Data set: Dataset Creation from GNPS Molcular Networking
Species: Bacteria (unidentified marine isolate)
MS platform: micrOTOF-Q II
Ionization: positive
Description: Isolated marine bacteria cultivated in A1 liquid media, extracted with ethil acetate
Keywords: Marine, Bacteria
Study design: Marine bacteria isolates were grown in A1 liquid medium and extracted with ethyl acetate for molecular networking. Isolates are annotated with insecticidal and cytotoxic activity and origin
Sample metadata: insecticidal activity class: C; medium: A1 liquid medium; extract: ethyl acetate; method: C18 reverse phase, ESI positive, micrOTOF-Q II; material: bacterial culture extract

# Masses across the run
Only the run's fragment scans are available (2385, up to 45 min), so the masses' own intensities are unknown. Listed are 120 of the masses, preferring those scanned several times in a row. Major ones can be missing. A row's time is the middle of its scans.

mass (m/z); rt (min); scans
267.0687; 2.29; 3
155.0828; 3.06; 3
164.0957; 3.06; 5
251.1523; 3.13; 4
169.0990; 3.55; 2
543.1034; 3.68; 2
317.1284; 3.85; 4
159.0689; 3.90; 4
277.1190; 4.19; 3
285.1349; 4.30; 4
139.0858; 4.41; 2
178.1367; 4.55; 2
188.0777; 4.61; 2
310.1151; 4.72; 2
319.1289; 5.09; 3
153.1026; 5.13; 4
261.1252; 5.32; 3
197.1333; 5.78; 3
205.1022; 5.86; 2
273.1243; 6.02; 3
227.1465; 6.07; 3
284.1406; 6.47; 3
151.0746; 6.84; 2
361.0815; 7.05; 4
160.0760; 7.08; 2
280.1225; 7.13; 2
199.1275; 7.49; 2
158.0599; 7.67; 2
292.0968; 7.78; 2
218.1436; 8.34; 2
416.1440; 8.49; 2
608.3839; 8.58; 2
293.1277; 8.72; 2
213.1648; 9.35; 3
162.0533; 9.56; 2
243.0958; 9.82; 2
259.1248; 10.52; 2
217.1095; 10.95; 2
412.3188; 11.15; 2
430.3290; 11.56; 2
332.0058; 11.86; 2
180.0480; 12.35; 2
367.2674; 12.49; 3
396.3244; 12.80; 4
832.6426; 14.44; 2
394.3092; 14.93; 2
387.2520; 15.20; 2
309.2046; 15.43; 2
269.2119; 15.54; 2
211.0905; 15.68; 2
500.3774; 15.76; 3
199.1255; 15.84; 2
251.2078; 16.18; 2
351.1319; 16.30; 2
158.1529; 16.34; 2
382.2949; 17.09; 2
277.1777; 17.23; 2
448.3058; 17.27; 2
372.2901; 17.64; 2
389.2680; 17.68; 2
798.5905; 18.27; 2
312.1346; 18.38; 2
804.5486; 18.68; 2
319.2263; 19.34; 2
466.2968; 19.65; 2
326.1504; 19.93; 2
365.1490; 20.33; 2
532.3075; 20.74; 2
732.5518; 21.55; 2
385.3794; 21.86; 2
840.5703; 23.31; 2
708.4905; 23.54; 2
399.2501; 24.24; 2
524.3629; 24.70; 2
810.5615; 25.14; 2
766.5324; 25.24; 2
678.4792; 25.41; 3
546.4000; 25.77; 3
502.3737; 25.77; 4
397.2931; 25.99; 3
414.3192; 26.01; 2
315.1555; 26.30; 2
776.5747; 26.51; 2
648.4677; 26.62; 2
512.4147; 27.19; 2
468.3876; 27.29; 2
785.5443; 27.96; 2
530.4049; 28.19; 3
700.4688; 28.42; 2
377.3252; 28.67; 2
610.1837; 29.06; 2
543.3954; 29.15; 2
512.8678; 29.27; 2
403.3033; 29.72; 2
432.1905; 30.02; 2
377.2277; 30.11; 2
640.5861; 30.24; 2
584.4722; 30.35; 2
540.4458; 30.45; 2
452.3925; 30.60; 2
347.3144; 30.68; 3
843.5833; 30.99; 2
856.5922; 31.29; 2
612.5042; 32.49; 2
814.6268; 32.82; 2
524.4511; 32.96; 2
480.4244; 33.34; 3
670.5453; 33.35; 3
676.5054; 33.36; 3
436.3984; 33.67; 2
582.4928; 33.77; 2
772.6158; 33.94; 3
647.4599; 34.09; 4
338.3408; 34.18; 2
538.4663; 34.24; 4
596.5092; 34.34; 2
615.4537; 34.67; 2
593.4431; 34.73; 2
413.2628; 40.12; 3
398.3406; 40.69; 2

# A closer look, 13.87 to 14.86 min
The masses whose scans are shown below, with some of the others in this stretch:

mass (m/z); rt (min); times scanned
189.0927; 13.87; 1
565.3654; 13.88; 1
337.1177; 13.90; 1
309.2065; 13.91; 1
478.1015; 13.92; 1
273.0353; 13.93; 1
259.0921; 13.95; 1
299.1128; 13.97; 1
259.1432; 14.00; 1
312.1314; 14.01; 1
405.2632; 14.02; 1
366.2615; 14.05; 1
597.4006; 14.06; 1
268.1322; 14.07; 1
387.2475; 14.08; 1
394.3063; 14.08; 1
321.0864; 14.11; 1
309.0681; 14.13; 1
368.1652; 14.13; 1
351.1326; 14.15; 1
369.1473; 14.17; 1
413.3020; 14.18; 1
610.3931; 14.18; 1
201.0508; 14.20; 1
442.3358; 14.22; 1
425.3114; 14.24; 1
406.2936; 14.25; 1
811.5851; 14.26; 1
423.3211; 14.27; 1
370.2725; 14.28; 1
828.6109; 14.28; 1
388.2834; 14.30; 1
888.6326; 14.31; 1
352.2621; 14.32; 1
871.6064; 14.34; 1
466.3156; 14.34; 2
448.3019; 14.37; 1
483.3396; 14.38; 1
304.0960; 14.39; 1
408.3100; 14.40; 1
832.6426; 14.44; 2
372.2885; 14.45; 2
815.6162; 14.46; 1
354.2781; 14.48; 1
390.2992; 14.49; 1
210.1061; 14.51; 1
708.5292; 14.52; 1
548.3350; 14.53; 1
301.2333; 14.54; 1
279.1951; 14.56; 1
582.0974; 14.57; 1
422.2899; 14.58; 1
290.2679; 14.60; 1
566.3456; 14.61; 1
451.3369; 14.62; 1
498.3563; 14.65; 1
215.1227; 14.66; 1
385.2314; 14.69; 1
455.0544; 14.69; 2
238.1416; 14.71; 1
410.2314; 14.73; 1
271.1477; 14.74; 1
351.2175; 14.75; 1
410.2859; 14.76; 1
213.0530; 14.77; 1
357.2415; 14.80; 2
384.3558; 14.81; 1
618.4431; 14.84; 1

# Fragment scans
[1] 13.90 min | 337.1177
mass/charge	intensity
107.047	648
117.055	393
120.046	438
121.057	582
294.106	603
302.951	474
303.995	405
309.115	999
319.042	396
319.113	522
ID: Low-mass fragments fit 117.055 C5H9O3+.

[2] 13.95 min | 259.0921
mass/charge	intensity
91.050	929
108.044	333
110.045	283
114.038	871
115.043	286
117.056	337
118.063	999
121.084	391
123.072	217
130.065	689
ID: Not annotated.

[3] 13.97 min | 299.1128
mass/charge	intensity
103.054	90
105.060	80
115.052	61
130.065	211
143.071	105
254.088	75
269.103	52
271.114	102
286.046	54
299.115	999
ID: Low-mass fragments fit 130.065 C9H8N+, 103.054 C8H7+. Often a marker: 130.065 (indole methylene); isomers are possible.

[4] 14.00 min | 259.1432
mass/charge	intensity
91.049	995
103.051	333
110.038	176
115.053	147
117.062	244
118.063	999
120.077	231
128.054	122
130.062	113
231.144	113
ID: Ranked ion formulas (unconfirmed): C15H19N2O2+, score 0.28.

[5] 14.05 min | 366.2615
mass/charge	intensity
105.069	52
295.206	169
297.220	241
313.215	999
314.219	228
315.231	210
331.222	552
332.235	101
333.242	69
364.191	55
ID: Neutral losses: H2O + NH3 to 331.222. Low-mass fragments fit 105.069 C8H9+.

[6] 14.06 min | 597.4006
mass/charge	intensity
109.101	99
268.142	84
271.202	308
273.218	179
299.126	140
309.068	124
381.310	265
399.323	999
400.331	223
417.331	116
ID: Ion formula probably C33H57O9+. Class: Steroids and steroid derivatives.
Peak formulas, by exact mass: 109.101 C8H13+ | 271.202 C19H27O+ | 273.218 C19H29O+ | 299.126 C18H19O4+ | 399.323 C27H43O2+ | 400.331 C27H44O2+•

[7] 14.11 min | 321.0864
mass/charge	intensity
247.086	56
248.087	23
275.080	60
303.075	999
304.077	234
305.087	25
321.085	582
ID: Likely formula C18H12N2O4 ([M+H]+, ion C18H13N2O4+).
Peak formulas, by exact mass: 247.086 C16H11N2O+ loss of C2H2O3 | 275.080 C17H11N2O2+ loss of CH2O2 | 303.075 C18H11N2O3+ loss of H2O | 321.085 C18H13N2O4+ precursor

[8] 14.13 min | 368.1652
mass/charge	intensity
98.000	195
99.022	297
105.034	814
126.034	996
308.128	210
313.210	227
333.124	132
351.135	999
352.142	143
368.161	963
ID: Neutral losses: NH3 to 351.135. Ranked ion formulas (unconfirmed): C17H26N3O4S+, score 0.28.

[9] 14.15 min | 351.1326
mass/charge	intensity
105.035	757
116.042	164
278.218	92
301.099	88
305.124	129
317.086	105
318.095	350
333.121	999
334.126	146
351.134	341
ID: Neutral losses: H2O to 333.121, CH2O2 to 305.124. Ranked ion formulas (unconfirmed): C18H18F3N2O2+, score 0.25.

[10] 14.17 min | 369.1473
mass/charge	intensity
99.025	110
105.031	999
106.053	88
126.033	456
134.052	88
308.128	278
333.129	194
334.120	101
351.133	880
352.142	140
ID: Neutral losses: H2O to 351.133.

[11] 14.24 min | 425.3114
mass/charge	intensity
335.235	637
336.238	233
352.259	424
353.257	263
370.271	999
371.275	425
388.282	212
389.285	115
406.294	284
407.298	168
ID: Neutral losses: H2O to 407.298. Ranked ion formulas (unconfirmed): C22H41N4O4+, score 0.70. The first would be C22H40N4O4 as [M+H]+. If C22H41N4O4+: peaks explained: 407.298 C22H39N4O3+, 352.259 C19H34N3O3+.

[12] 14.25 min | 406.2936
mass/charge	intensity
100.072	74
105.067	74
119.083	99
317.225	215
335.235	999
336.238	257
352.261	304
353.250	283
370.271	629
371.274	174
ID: Ion formula probably C24H40NO4+.
Peak formulas, by exact mass: 317.225 C24H29+ | 335.235 C24H31O+ | 352.261 C24H34NO+ loss of 3 H2O | 370.271 C24H36NO2+ loss of 2 H2O
Chance of each structure for C24H39NO4 [M+H]+: CC(CCC(N)=O)C1CCC2C3C(=O)CC4CC(O)CCC4(C)C3CC(O)C12C (in silico) 0.18 | other 0.82

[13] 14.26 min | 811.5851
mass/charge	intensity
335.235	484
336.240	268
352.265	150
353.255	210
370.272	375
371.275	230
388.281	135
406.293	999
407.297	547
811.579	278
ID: Ion formula probably C48H79N2O8+.
Peak formulas, by exact mass: 335.235 C24H31O+ | 336.240 C19H32N2O3+• | 352.265 C17H38NO6+ | 370.272 C24H36NO2+ | 371.275 C21H39O5+ | 388.281 C24H38NO3+ | 406.293 C24H40NO4+ | 407.297 C21H43O7+ | 811.579 C48H79N2O8+ precursor

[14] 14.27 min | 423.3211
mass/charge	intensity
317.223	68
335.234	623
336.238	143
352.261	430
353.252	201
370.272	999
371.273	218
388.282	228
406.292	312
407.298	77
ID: Ion formula probably C24H43N2O4+. Class: Steroids and steroid derivatives.
Peak formulas, by exact mass: 335.234 C19H31N2O3+ loss of C5H12O | 352.261 C24H34NO+ | 353.252 C20H35NO4+• | 370.272 C24H36NO2+ loss of 2 H2O + NH3 | 388.282 C24H38NO3+ loss of H2O + NH3 | 406.292 C24H40NO4+ loss of NH3

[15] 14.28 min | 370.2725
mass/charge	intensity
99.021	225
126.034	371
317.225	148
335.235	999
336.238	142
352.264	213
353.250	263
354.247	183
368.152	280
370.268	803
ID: Neutral losses: H2O + NH3 to 335.235. Ranked ion formulas (unconfirmed): C24H36NO2+, score 0.77. The first would be C24H35NO2 as [M+H]+. If C24H36NO2+: peaks explained: 352.264 C24H34NO+, 335.235 C24H31O+, 317.225 C24H29+.

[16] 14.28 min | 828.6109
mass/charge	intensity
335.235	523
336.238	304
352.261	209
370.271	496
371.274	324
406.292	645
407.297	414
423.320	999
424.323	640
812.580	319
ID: Ion formula probably C48H82N3O8+. Another ion of the same compound would help confirm this.
Peak formulas, by exact mass: 335.235 C24H31O+ | 336.238 C16H34NO6+ | 352.261 C24H34NO+ | 370.271 C24H36NO2+ | 371.274 C28H35+ | 407.297 C21H43O7+ | 423.320 C24H43N2O4+ | 424.323 C21H46NO7+ | 812.580 C47H78N3O8+ loss of CH4

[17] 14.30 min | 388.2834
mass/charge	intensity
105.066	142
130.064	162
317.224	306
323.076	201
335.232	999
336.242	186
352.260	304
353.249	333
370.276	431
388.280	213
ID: Neutral losses: 2 H2O to 352.260.

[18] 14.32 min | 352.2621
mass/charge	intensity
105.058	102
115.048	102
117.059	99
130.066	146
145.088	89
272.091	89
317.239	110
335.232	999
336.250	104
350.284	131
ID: Unassigned.

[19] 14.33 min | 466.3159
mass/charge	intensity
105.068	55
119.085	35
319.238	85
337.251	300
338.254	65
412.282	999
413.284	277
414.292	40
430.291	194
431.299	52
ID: [M+H]+ of C26H43NO6; best candidate, uncertain: glycocholic acid, CC(CCC(=O)NCC(=O)O)C1CCC2C3C(O)CC4CC(O)CCC4(C)C3CC(O)C12C. Class: Steroids and steroid derivatives.
Peak formulas, by exact mass: 337.251 C24H33O+ | 412.282 C26H38NO3+ loss of 3 H2O | 430.291 C26H40NO4+ loss of 2 H2O
Chance of each structure for C26H43NO6 [M+H]+: glycocholic acid, CC(CCC(=O)NCC(=O)O)C1CCC2C3C(O)CC4CC(O)CCC4(C)C3CC(O)C12C 0.58 | CC(CCC(=O)NCC(=O)O)C1CCC2C3(O)CCC4CC(O)CCC4(C)C3CC(O)C12C 0.12 | other 0.30

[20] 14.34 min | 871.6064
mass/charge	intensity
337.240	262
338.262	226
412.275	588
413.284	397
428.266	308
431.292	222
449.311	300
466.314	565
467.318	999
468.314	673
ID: Ion formula probably C50H83N2O10+.
Peak formulas, by exact mass: 337.240 C23H31NO+• | 431.292 C30H39O2+ | 466.314 C26H44NO6+ | 467.318 C23H47O9+ | 468.314 C22H46NO9+

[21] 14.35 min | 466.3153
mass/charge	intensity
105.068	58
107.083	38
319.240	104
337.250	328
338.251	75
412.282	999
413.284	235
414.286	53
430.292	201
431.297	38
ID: C26H43NO6, [M+H]+: glycocholic acid or an isomer (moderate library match). CC(CCC(=O)NCC(=O)O)C1CCC2C3C(O)CC4CC(O)CCC4(C)C3CC(O)C12C.
Peak formulas, by exact mass: 319.240 C24H31+ | 337.250 C24H33O+ | 412.282 C26H38NO3+ loss of 3 H2O | 430.292 C26H40NO4+ loss of 2 H2O

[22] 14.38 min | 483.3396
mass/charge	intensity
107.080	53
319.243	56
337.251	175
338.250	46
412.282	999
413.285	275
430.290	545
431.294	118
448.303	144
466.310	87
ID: Comes out with scan 19, and the two masses fit one molecule, C26H43NO6, as [M+H]+ there and [M+NH4]+ here. glycocholic acid, CC(CCC(=O)NCC(=O)O)C1CCC2C3C(O)CC4CC(O)CCC4(C)C3CC(O)C12C or a close isomer (C26H43NO6, [M+NH4]+). Class: Steroids and steroid derivatives.
Peak formulas, by exact mass: 107.080 C3H11N2O2+ | 319.243 C24H31+ | 337.251 C24H33O+ | 338.250 C16H36NO6+ | 412.282 C26H38NO3+ | 448.303 C26H42NO5+ loss of H2O + NH3
Chance of each structure for C26H43NO6 [M+NH4]+: glycocholic acid, CC(CCC(=O)NCC(=O)O)C1CCC2C3C(O)CC4CC(O)CCC4(C)C3CC(O)C12C 0.36 | CC(CCC(=O)NCC(=O)O)C1CCC2C3(O)CCC4CC(O)CCC4(C)C3CC(O)C12C 0.15 | glycohyocholic acid, CC(CCC(=O)NCC(=O)O)C1CCC2C3C(O)C(O)C4CC(O)CCC4(C)C3CCC12C 0.13 | CC(CCC(=O)NCC(=O)O)C1CCC2C3CC(O)C4CC(O)CCC4(C)C3CC(O)C12C 0.12 | other 0.24

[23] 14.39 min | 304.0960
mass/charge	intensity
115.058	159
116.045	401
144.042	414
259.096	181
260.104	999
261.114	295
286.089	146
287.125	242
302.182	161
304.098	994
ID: Neutral losses: CO2 to 260.104. Ranked ion formulas (unconfirmed): C11H18N3O5S+, score 0.39.

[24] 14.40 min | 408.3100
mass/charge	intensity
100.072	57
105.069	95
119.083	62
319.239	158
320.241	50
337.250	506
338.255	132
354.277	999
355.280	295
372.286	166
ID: Composition C24H42NO4+; not identified further. Class: Steroids and steroid derivatives.
Peak formulas, by exact mass: 105.069 C8H9+ | 319.239 C24H31+ | 337.250 C24H33O+ | 354.277 C24H36NO+ loss of 3 H2O | 372.286 C24H38NO2+ loss of 2 H2O

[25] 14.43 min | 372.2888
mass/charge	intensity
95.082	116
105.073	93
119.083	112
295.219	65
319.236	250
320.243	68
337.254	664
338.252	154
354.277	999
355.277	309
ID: Ion formula probably C24H38NO2+. Another ion of the same compound would help confirm this.

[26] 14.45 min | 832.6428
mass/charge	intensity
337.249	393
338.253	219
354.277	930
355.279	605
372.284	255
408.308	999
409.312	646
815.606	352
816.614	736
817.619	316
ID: Ion formula probably C48H86N3O8+. Another ion of the same compound would help confirm this.
Peak formulas, by exact mass: 338.253 C16H36NO6+ | 354.277 C24H36NO+ | 372.284 C19H38N3O4+ | 409.312 C21H45O7+ | 815.606 C48H83N2O8+ loss of NH3 | 816.614 C48H84N2O8+•

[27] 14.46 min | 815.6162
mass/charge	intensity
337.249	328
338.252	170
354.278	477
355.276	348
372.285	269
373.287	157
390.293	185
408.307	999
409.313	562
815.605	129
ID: Composition C48H83N2O8+; not identified further.
Peak formulas, by exact mass: 338.252 C16H36NO6+ | 354.278 C24H36NO+ | 373.287 C28H37+ | 408.307 C24H42NO4+ | 409.313 C21H45O7+ | 815.605 C48H83N2O8+ precursor

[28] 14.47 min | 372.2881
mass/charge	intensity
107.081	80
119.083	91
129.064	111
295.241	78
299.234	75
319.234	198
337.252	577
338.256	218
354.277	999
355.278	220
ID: Ion formula probably C24H38NO2+.
Peak formulas, by exact mass: 295.241 C22H31+ loss of C2H7NO2 | 299.234 C21H31O+ loss of C3H7NO | 337.252 C24H33O+ loss of H2O + NH3 | 354.277 C24H36NO+ loss of H2O

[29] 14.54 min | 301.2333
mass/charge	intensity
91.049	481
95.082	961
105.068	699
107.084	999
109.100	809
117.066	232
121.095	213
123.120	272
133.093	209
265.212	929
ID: Neutral losses: 2 H2O to 265.212.

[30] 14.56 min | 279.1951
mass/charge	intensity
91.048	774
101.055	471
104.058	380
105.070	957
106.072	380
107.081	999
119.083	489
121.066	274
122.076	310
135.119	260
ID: Ion formula probably C17H27O3+. Some main peaks are unassigned, so the spectrum may be mixed.

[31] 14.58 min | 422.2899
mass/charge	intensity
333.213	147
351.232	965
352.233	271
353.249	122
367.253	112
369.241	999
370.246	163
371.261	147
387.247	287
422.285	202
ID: Likely formula C24H36O5 ([M+NH4]+, ion C24H40NO5+). Class: Steroids and steroid derivatives.
Peak formulas, by exact mass: 351.232 C24H31O2+ | 369.241 C24H33O3+ loss of 2 H2O + NH3 | 422.285 C24H40NO5+ precursor
Chance of each structure for C24H36O5 [M+NH4]+: 3a-7,12-diketo-cholanic-acid, CC(CCC(=O)O)C1CCC2C3C(=O)CC4CC(O)CCC4(C)C3CC(=O)C12C 0.15 | 3alpha,12alpha-Dihydroxy-6-oxo-5beta-chol-7-en-24-oic Acid, CC(CCC(=O)O)C1CCC2C3=CC(=O)C4CC(O)CCC4(C)C3CC(O)C21C 0.06 | 6,7-diketolithocholic acid, CC(CCC(=O)O)C1CCC2C3C(=O)C(=O)C4CC(O)CCC4(C)C3CCC12C 0.05 | other 0.74

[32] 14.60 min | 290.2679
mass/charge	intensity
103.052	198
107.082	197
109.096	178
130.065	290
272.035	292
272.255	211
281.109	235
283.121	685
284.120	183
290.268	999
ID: Neutral losses: H2O to 272.255.

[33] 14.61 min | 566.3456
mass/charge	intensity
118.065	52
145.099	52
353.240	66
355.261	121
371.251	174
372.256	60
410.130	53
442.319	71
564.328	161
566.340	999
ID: Low-mass fragments fit 118.065 C8H8N+. Ranked ion formulas (unconfirmed): C27H53NO9P+, score 0.16.

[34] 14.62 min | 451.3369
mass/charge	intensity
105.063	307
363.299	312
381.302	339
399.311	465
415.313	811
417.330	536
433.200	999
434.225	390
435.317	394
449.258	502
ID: Neutral losses: 2 H2O to 415.313.

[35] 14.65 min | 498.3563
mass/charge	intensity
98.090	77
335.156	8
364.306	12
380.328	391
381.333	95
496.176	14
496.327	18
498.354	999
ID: Ranked ion formulas (unconfirmed): C31H48NO4+, score 0.32.

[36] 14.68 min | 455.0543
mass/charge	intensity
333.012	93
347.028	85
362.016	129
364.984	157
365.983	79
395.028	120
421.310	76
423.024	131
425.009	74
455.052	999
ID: Neutral losses: CH4O to 423.024.

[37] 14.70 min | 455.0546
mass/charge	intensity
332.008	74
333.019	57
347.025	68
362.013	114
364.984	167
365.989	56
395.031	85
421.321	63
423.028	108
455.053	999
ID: Neutral losses: CH4O to 423.028, C2H4O2 to 395.031.

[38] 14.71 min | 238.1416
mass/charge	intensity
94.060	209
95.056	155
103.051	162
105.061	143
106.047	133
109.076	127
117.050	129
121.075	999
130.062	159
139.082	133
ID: Unassigned.

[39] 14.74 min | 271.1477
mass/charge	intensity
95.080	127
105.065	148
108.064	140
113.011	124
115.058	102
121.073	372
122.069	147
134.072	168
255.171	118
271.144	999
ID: Low-mass fragments fit 108.064 C3H10NO3+, 105.065 C3H9N2O2+.

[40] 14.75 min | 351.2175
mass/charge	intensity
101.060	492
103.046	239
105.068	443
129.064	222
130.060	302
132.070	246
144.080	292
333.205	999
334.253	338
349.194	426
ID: Neutral losses: H2O to 333.205. Low-mass fragments fit 144.080 C10H10N+.

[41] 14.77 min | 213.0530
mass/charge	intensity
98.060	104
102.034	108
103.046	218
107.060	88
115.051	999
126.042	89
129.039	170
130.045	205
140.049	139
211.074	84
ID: Low-mass fragments fit 102.034 C7H4N+.

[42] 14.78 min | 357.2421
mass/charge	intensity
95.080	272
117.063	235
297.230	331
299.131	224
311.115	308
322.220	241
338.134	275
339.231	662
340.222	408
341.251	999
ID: Neutral losses: H2O to 339.231.

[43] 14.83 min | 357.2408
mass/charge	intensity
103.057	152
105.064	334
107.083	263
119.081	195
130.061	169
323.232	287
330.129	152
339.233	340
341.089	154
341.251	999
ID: Ion formula probably C23H33O3+. A better scan would help confirm this. Some main peaks are unassigned, so the spectrum may be mixed.

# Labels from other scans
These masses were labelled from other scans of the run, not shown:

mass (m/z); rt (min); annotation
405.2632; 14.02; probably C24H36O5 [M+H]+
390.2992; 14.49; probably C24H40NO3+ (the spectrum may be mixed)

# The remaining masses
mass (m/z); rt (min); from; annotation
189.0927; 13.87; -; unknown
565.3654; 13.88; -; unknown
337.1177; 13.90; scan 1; unknown
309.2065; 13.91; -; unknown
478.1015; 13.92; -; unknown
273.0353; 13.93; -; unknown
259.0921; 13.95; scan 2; unknown
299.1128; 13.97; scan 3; unknown
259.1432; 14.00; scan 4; unknown
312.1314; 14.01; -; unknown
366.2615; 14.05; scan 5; unknown
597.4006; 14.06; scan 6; tentatively C33H57O9+
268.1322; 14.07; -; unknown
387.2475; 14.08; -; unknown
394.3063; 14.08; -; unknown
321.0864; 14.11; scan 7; probably C18H12N2O4 [M+H]+
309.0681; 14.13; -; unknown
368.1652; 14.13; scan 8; unknown
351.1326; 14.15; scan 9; unknown
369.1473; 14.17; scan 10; unknown
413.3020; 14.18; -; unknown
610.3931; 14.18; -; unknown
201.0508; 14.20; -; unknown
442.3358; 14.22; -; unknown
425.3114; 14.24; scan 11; unknown
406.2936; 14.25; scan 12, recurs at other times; tentatively C24H40NO4+ (perhaps background, or a peak's tail)
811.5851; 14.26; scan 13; tentatively C48H79N2O8+
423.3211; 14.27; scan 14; tentatively C24H43N2O4+
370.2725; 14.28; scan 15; unknown
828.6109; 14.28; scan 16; tentatively C48H82N3O8+
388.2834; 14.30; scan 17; unknown
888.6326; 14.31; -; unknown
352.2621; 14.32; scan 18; unknown
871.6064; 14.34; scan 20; tentatively C50H83N2O10+
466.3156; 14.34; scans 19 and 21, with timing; probably [M+H]+ of the molecule that gives 483.3396 (glycocholic acid or an isomer)
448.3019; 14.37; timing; probably [M+H-H2O]+ of the molecule that gives 483.3396 (glycocholic acid or an isomer)
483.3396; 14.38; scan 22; glycocholic acid or an isomer, C26H43NO6 [M+NH4]+
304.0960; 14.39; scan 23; unknown
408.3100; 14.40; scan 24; C24H42NO4+
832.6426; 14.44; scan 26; tentatively C48H86N3O8+
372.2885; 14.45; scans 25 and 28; tentatively C24H38NO2+
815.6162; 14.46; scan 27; C48H83N2O8+
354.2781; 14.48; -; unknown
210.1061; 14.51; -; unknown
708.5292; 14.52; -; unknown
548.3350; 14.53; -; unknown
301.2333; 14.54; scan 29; unknown
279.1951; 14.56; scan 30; tentatively C17H27O3+ (the spectrum may be mixed)
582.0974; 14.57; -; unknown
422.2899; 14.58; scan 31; probably C24H36O5 [M+NH4]+
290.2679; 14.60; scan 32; unknown
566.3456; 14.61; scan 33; unknown
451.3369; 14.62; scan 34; unknown
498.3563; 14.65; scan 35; unknown
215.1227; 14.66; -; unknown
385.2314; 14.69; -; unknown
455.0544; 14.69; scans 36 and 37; unknown
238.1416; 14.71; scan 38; unknown
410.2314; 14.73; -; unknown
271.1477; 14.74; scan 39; unknown
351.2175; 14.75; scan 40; unknown
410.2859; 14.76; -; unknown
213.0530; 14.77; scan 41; unknown
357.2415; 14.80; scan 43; tentatively C23H33O3+ (the spectrum may be mixed)
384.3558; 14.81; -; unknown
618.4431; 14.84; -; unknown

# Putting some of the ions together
- At 14.38 min, 3 masses probably come from one molecule, glycocholic acid or an isomer (C26H43NO6): 483.3396 [M+NH4]+, 466.3156 [M+H]+ and 448.3019 [M+H-H2O]+.